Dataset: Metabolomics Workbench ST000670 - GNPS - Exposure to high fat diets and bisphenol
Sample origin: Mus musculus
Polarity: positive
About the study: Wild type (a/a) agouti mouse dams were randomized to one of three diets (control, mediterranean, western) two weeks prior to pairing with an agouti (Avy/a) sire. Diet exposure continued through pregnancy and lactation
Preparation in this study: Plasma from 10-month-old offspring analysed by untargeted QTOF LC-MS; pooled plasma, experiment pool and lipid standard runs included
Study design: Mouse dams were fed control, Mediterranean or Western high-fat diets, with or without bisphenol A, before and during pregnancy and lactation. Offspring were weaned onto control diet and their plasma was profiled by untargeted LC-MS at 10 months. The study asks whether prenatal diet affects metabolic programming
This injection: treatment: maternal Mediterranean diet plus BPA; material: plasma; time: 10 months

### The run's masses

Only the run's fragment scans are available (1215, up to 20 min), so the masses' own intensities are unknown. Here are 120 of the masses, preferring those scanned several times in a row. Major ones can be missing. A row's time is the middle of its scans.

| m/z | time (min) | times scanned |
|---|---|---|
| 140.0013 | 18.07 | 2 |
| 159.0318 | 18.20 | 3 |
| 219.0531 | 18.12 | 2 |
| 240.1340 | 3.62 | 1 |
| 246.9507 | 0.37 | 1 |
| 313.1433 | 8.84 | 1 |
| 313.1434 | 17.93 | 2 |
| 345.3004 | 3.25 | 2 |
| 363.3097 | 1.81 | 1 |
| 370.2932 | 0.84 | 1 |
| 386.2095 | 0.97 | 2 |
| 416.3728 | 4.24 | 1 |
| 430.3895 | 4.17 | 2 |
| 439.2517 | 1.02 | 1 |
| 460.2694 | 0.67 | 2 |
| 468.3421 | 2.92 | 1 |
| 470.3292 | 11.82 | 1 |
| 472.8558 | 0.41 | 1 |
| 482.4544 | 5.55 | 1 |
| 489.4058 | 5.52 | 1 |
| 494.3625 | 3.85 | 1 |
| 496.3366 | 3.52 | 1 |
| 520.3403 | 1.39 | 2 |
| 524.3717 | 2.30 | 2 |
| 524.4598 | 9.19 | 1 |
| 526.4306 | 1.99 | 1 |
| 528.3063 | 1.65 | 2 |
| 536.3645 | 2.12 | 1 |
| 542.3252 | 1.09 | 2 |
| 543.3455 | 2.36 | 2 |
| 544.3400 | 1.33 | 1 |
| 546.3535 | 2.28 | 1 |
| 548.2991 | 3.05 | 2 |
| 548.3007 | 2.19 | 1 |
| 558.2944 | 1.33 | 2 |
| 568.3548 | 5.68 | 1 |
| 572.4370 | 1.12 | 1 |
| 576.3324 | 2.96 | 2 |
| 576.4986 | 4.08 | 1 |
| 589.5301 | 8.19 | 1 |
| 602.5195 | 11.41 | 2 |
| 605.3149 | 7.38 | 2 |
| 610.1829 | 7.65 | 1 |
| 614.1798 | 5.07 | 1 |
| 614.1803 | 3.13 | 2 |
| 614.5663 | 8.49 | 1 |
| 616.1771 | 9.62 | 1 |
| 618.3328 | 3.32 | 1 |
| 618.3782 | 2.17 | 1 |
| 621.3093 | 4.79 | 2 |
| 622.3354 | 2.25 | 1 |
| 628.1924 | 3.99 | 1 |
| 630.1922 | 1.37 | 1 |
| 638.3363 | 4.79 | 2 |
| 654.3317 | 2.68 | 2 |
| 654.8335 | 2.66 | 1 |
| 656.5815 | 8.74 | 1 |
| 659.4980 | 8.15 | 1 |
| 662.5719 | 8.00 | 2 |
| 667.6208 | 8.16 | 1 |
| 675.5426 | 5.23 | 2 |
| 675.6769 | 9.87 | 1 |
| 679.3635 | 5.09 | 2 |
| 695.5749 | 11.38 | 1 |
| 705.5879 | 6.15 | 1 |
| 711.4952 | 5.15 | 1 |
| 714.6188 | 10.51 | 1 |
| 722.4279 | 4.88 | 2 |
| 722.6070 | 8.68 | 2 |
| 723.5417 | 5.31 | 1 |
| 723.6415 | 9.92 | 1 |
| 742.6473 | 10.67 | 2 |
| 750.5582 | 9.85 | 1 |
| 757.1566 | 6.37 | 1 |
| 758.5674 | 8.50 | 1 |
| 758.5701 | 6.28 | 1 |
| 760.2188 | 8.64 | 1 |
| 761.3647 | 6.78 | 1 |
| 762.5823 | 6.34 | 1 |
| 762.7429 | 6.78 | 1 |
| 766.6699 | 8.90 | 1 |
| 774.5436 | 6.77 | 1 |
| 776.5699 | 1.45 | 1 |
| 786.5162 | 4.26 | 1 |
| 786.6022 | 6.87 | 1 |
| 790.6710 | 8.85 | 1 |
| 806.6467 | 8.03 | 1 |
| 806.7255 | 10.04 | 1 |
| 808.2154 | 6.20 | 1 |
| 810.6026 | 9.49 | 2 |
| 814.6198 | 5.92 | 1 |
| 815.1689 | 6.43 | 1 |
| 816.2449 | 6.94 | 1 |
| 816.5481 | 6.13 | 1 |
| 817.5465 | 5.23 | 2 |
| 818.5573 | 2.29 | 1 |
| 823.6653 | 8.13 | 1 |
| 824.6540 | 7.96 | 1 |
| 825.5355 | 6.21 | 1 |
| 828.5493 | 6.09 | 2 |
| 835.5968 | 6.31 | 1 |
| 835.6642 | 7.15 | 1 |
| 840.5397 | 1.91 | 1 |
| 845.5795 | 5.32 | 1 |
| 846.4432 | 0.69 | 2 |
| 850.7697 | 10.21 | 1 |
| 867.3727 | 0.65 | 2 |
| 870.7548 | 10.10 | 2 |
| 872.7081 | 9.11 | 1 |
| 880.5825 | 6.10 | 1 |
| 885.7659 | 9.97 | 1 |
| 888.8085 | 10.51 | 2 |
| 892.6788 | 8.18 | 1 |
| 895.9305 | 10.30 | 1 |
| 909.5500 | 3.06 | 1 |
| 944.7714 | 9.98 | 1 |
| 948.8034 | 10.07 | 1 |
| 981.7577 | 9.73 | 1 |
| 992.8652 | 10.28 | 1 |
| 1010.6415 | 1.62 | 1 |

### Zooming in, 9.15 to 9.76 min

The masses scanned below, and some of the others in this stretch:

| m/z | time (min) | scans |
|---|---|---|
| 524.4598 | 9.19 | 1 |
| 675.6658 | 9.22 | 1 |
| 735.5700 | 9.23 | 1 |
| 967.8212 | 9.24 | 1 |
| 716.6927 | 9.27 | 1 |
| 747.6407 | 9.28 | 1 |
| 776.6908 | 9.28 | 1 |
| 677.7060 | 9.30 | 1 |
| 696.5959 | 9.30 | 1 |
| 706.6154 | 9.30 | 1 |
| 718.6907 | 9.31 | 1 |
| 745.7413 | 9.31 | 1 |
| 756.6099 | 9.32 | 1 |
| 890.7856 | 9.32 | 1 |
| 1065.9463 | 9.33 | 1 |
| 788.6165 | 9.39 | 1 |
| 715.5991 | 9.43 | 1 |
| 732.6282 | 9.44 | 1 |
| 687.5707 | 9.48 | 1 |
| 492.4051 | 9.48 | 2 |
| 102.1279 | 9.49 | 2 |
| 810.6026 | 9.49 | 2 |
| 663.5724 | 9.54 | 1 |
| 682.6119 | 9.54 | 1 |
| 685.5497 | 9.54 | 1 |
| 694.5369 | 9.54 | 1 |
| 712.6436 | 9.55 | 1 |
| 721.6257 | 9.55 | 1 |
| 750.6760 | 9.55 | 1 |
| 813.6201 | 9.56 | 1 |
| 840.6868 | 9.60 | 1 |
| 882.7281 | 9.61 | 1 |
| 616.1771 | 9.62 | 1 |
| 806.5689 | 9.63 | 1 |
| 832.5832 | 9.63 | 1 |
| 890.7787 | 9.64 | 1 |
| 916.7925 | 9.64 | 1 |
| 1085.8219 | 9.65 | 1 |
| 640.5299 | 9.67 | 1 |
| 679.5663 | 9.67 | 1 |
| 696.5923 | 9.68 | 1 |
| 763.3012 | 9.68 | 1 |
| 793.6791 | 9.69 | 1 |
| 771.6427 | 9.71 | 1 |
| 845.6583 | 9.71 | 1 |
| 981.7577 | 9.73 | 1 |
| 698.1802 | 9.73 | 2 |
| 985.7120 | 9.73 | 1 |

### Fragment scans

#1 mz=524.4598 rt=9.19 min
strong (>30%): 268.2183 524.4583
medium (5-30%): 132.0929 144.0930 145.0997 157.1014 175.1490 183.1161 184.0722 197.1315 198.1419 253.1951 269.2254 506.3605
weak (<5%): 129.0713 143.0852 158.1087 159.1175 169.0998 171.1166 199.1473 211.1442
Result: Small ions: 171.1166 C13H15+, 159.1175 C12H15+, 157.1014 C12H13+, 143.0852 C11H11+.

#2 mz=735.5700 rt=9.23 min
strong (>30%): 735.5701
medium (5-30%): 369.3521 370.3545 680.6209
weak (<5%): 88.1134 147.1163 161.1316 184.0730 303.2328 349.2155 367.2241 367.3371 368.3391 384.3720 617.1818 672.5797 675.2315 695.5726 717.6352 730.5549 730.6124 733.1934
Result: Ion formula probably C49H76NaO3+. This ion alone may not settle the call.

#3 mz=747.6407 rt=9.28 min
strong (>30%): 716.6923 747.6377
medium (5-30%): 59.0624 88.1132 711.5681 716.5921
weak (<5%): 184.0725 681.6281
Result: Composition C49H83N2O3+; not identified further. This ion alone may not settle the call. Much of the strong signal is not assigned to this ion.

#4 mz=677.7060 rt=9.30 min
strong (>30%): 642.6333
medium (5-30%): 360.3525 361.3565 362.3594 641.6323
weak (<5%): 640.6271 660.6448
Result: Likely inorganic or metal-containing ion.

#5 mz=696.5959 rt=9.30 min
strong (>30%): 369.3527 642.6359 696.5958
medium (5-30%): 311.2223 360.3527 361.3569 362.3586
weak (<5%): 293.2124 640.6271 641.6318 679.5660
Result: Ion formula probably C45H78NO4+. A better scan would help confirm this.

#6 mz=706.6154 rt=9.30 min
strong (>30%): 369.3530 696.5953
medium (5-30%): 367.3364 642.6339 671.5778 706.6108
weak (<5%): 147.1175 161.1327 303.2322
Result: [M+NH4]+ of CE 20:4;O, C47H76O3.
Peaks:
  706.6108 = C47H80NO3+ precursor
  671.5778 = C47H75O2+ loss of H2O + NH3
  369.3530 = C27H45+
  367.3364 = C27H43+
  303.2322 = C20H31O2+

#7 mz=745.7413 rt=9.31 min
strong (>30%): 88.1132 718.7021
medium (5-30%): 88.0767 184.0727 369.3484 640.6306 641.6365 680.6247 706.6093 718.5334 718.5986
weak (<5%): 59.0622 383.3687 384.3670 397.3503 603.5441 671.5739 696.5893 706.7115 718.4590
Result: Small ions: 88.1132 C5H14N+, 88.0767 C4H10NO+.

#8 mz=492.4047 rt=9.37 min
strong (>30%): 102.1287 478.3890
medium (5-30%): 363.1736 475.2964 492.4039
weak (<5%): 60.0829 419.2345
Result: Ion formula probably C30H54NO4+.
Peaks:
  492.4039 = C30H54NO4+ precursor
  478.3890 = C29H52NO4+ loss of CH2
  102.1287 = C6H16N+

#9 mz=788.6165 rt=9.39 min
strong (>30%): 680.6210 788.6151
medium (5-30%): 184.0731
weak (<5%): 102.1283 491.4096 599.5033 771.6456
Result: C44H87NO8P+; most likely C44H86NO8P as [M+H]+. No structure assigned. Class: Glycerophospholipids.
Peaks:
  788.6151 = C44H87NO8P+ precursor
  680.6210 = C42H82NO5+
  491.4096 = C31H55O4+
  184.0731 = C5H15NO4P+
  102.1283 = C6H16N+

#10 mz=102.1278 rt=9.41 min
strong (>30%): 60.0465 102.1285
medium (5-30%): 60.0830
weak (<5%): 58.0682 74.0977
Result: Ion formula probably C6H16N+.

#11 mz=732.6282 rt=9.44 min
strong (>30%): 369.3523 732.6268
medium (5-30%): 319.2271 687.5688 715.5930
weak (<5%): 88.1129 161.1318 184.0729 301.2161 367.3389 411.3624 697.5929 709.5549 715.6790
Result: A weak lead: CE 22:5;O, C49H78O3, [M+NH4]+.
Peaks:
  732.6268 = C49H82NO3+ precursor
  687.5688 = C47H75O3+ loss of C2H7N
  369.3523 = C27H45+
  319.2271 = C20H31O3+

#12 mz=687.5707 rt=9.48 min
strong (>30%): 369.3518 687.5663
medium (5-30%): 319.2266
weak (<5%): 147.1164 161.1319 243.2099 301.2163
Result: Ion formula probably C47H75O3+. This ion alone may not settle the call.
Peaks:
  687.5663 = C47H75O3+ precursor
  369.3518 = C27H45+
  319.2266 = C20H31O3+

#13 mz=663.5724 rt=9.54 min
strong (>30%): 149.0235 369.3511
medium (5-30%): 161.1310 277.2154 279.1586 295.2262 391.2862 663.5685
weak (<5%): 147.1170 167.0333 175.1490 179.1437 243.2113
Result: C45H75O3+; most likely C45H74O3 as [M+H]+. No structure assigned. Class: Steroids and steroid derivatives.
Peaks:
  663.5685 = C45H75O3+ precursor
  369.3511 = C27H45+
  295.2262 = C18H31O3+
  277.2154 = C18H29O2+
  149.0235 = C8H5O3+

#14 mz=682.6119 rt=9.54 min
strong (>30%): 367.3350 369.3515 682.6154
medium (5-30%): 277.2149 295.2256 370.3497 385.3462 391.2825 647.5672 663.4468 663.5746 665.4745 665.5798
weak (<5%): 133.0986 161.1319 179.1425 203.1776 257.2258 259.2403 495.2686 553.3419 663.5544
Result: Probably CE 18:2;O, C45H76O3, as [M+NH4]+.
Peaks:
  682.6154 = C45H80NO3+ precursor
  385.3462 = C27H45O+
  370.3497 = C26H44N+
  369.3515 = C27H45+
  367.3350 = C27H43+
  295.2256 = C18H31O3+
  277.2149 = C18H29O2+
  257.2258 = C19H29+

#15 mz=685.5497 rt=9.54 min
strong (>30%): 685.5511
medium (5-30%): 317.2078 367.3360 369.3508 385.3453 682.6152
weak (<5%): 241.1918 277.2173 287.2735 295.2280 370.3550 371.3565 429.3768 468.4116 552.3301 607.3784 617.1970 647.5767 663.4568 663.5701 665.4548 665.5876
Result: Elutes with scan 13, and the two masses fit one molecule, C45H74O3, as [M+H]+ there and [M+Na]+ here. Tentatively CCCc1oc(CCCCCCCCC(=O)OC2CCC3(C)C(=CCC4C3CCC3(C)C(C(C)CCCC(C)C)CCC43)C2)c(C)c1C or a related isomer (C45H74O3, [M+Na]+). Class: Steroids and steroid derivatives. This ion alone may not settle the call.
Peaks:
  685.5511 = C45H74NaO3+ precursor
  317.2078 = C18H30NaO3+
  295.2280 = C18H31O3+
  287.2735 = C21H35+
  277.2173 = C18H29O2+

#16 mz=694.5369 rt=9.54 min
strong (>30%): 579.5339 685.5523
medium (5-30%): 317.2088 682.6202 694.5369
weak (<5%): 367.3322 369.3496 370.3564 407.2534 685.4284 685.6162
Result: Ion formula probably C37H77NO8P+.

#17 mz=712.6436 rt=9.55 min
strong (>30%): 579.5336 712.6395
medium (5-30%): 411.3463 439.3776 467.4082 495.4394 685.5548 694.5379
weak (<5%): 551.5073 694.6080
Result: Ion formula probably C43H86NO6+.
Peaks:
  712.6395 = C43H86NO6+ precursor
  579.5336 = C37H71O4+
  495.4394 = C31H59O4+
  467.4082 = C29H55O4+
  439.3776 = C27H51O4+
  411.3463 = C25H47O4+

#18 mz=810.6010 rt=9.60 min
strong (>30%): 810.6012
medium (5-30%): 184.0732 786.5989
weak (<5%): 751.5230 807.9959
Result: C46H85NO8P+; most likely C46H84NO8P as [M+H]+. No structure assigned. Class: Glycerophospholipids.
Peaks:
  810.6012 = C46H85NO8P+ precursor
  184.0732 = C5H15NO4P+

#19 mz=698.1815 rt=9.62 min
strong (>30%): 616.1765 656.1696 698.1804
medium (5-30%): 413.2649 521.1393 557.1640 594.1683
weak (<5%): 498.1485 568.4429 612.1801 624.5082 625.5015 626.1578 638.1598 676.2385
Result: Neutral losses: C2H2O to 656.1696, C2H8NO4P to 557.1640.

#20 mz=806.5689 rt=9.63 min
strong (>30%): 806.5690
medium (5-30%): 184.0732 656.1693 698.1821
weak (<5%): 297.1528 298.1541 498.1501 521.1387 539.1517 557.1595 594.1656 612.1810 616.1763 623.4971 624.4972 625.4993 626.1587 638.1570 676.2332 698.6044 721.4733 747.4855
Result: Fragments are those of a phosphatidylcholine. Mass fits PC 38:6, C46H80NO8P, as [M+H]+.
Peaks:
  806.5690 = C46H81NO8P+ precursor
  184.0732 = C5H15NO4P+

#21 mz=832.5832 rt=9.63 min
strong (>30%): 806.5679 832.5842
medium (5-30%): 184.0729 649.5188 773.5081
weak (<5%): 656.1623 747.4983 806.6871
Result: C46H84NNaO8P+; most likely C46H84NO8P as [M+Na]+. No structure assigned. Class: Glycerophospholipids.
Peaks:
  832.5842 = C46H84NNaO8P+ precursor
  773.5081 = C43H75NaO8P+ loss of C3H9N

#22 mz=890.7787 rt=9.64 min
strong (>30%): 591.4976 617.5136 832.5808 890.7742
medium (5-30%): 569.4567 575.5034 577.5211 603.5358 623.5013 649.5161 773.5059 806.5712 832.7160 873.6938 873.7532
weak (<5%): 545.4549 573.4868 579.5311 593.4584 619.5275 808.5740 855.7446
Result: Composition C55H104NO7+; not identified further. Class: Glycerolipids.
Peaks:
  890.7742 = C55H104NO7+ precursor
  873.7532 = C55H101O7+ loss of NH3
  855.7446 = C55H99O6+ loss of H2O + NH3
  832.7160 = C52H96O7+•
  619.5275 = C39H71O5+
  617.5136 = C39H69O5+
  603.5358 = C39H71O4+
  591.4976 = C37H67O5+
  577.5211 = C37H69O4+
  575.5034 = C37H67O4+
  573.4868 = C37H65O4+
  545.4549 = C35H61O4+

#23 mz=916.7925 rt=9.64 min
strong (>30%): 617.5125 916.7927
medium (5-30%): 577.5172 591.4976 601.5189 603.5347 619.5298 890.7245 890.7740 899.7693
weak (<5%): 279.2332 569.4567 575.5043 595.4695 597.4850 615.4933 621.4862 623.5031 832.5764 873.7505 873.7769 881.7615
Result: C57H106NO7+; most likely C57H102O7 as [M+NH4]+. No structure assigned. Class: Glycerolipids.
Peaks:
  916.7927 = C57H106NO7+ precursor
  899.7693 = C57H103O7+ loss of NH3
  873.7505 = C55H101O7+ loss of C2H5N
  619.5298 = C39H71O5+
  617.5125 = C39H69O5+
  603.5347 = C39H71O4+
  601.5189 = C39H69O4+
  591.4976 = C37H67O5+
  577.5172 = C37H69O4+
  575.5043 = C37H67O4+

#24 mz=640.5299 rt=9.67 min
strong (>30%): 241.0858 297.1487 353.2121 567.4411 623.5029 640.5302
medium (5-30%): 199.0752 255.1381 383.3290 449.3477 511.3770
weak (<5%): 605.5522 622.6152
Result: C41H70NO4+; most likely C41H66O4 as [M+NH4]+. No structure assigned.
Peaks:
  640.5302 = C41H70NO4+ precursor
  623.5029 = C41H67O4+ loss of NH3
  567.4411 = C37H59O4+ loss of C4H11N
  511.3770 = C33H51O4+
  383.3290 = C27H43O+
  297.1487 = C19H21O3+
  255.1381 = C17H19O2+
  241.0858 = C15H13O3+
  199.0752 = C13H11O2+

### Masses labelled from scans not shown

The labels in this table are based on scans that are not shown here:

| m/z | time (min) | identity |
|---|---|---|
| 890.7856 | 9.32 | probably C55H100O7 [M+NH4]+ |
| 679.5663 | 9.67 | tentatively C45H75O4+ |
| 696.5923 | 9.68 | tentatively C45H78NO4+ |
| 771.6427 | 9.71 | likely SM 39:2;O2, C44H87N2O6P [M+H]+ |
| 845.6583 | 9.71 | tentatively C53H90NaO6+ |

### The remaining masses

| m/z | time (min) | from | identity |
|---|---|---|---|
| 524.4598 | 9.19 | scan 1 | unknown |
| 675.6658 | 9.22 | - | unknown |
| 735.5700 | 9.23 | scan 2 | tentatively C49H76NaO3+ |
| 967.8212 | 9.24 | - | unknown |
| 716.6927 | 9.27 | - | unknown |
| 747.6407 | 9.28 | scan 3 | probably C49H83N2O3+ (the spectrum may be mixed) |
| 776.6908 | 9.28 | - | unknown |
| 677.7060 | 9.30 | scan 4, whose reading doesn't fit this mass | unknown |
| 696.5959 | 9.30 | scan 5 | tentatively C45H78NO4+ |
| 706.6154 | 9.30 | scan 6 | CE 20:4;O, C47H76O3 [M+NH4]+ |
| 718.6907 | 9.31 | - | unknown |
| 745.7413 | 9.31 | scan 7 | unknown |
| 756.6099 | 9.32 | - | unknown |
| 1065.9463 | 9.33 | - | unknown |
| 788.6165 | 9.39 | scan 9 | probably C44H86NO8P [M+H]+ |
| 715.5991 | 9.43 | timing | probably [M+H]+ of the molecule that gives 732.6282 (tentatively CE 22:5;O) |
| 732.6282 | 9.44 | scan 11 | tentatively CE 22:5;O, C49H78O3 [M+NH4]+ |
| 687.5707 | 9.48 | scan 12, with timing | tentatively C47H75O3+, though it may just be [M+Na]+ of the molecule that gives 682.6119 (likely CE 18:2;O) |
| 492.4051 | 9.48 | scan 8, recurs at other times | tentatively C30H54NO4+ (perhaps background, or a peak's tail) |
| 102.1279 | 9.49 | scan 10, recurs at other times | tentatively C6H16N+ (perhaps background, or a peak's tail) |
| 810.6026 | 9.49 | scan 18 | probably C46H84NO8P [M+H]+ |
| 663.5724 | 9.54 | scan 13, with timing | probably [M+H]+ of the molecule that gives 685.5497 (C45H74O3) |
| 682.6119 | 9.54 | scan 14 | likely CE 18:2;O, C45H76O3 [M+NH4]+ |
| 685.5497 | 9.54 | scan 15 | tentatively CCCc1oc(CCCCCCCCC(=O)OC2CCC3(C)C(=CCC4C3CCC3(C)C(C(C)CCCC(C)C)CCC43)C2)c(C)c1C or an isomer, C45H74O3 [M+Na]+ |
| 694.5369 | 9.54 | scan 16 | tentatively C37H77NO8P+ |
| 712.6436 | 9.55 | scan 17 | tentatively C43H86NO6+ |
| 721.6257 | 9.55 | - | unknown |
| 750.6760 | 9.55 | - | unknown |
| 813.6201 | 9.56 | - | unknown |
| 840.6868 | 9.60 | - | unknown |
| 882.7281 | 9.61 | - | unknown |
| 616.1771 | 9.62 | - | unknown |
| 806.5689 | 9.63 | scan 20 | PC 38:6, C46H80NO8P [M+H]+ |
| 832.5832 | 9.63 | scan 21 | probably C46H84NO8P [M+Na]+ |
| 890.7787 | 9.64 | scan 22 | C55H104NO7+ |
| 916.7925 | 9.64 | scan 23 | probably C57H102O7 [M+NH4]+ |
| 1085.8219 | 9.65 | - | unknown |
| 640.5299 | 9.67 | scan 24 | probably C41H66O4 [M+NH4]+ |
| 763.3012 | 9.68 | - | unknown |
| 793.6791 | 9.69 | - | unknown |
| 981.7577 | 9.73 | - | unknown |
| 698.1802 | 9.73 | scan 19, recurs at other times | unknown (perhaps background, or a peak's tail) |
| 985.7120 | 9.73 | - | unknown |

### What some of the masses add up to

- At 9.44 min, 2 masses probably come from one molecule, tentatively CE 22:5;O (C49H78O3): 732.6282 [M+NH4]+ and 715.5991 [M+H]+.
- At 9.54 min, 2 masses probably come from one molecule, tentatively CCCc1oc(CCCCCCCCC(=O)OC2CCC3(C)C(=CCC4C3CCC3(C)C(C(C)CCCC(C)C)CCC43)C2)c(C)c1C or an isomer (C45H74O3): 685.5497 [M+Na]+ and 663.5724 [M+H]+.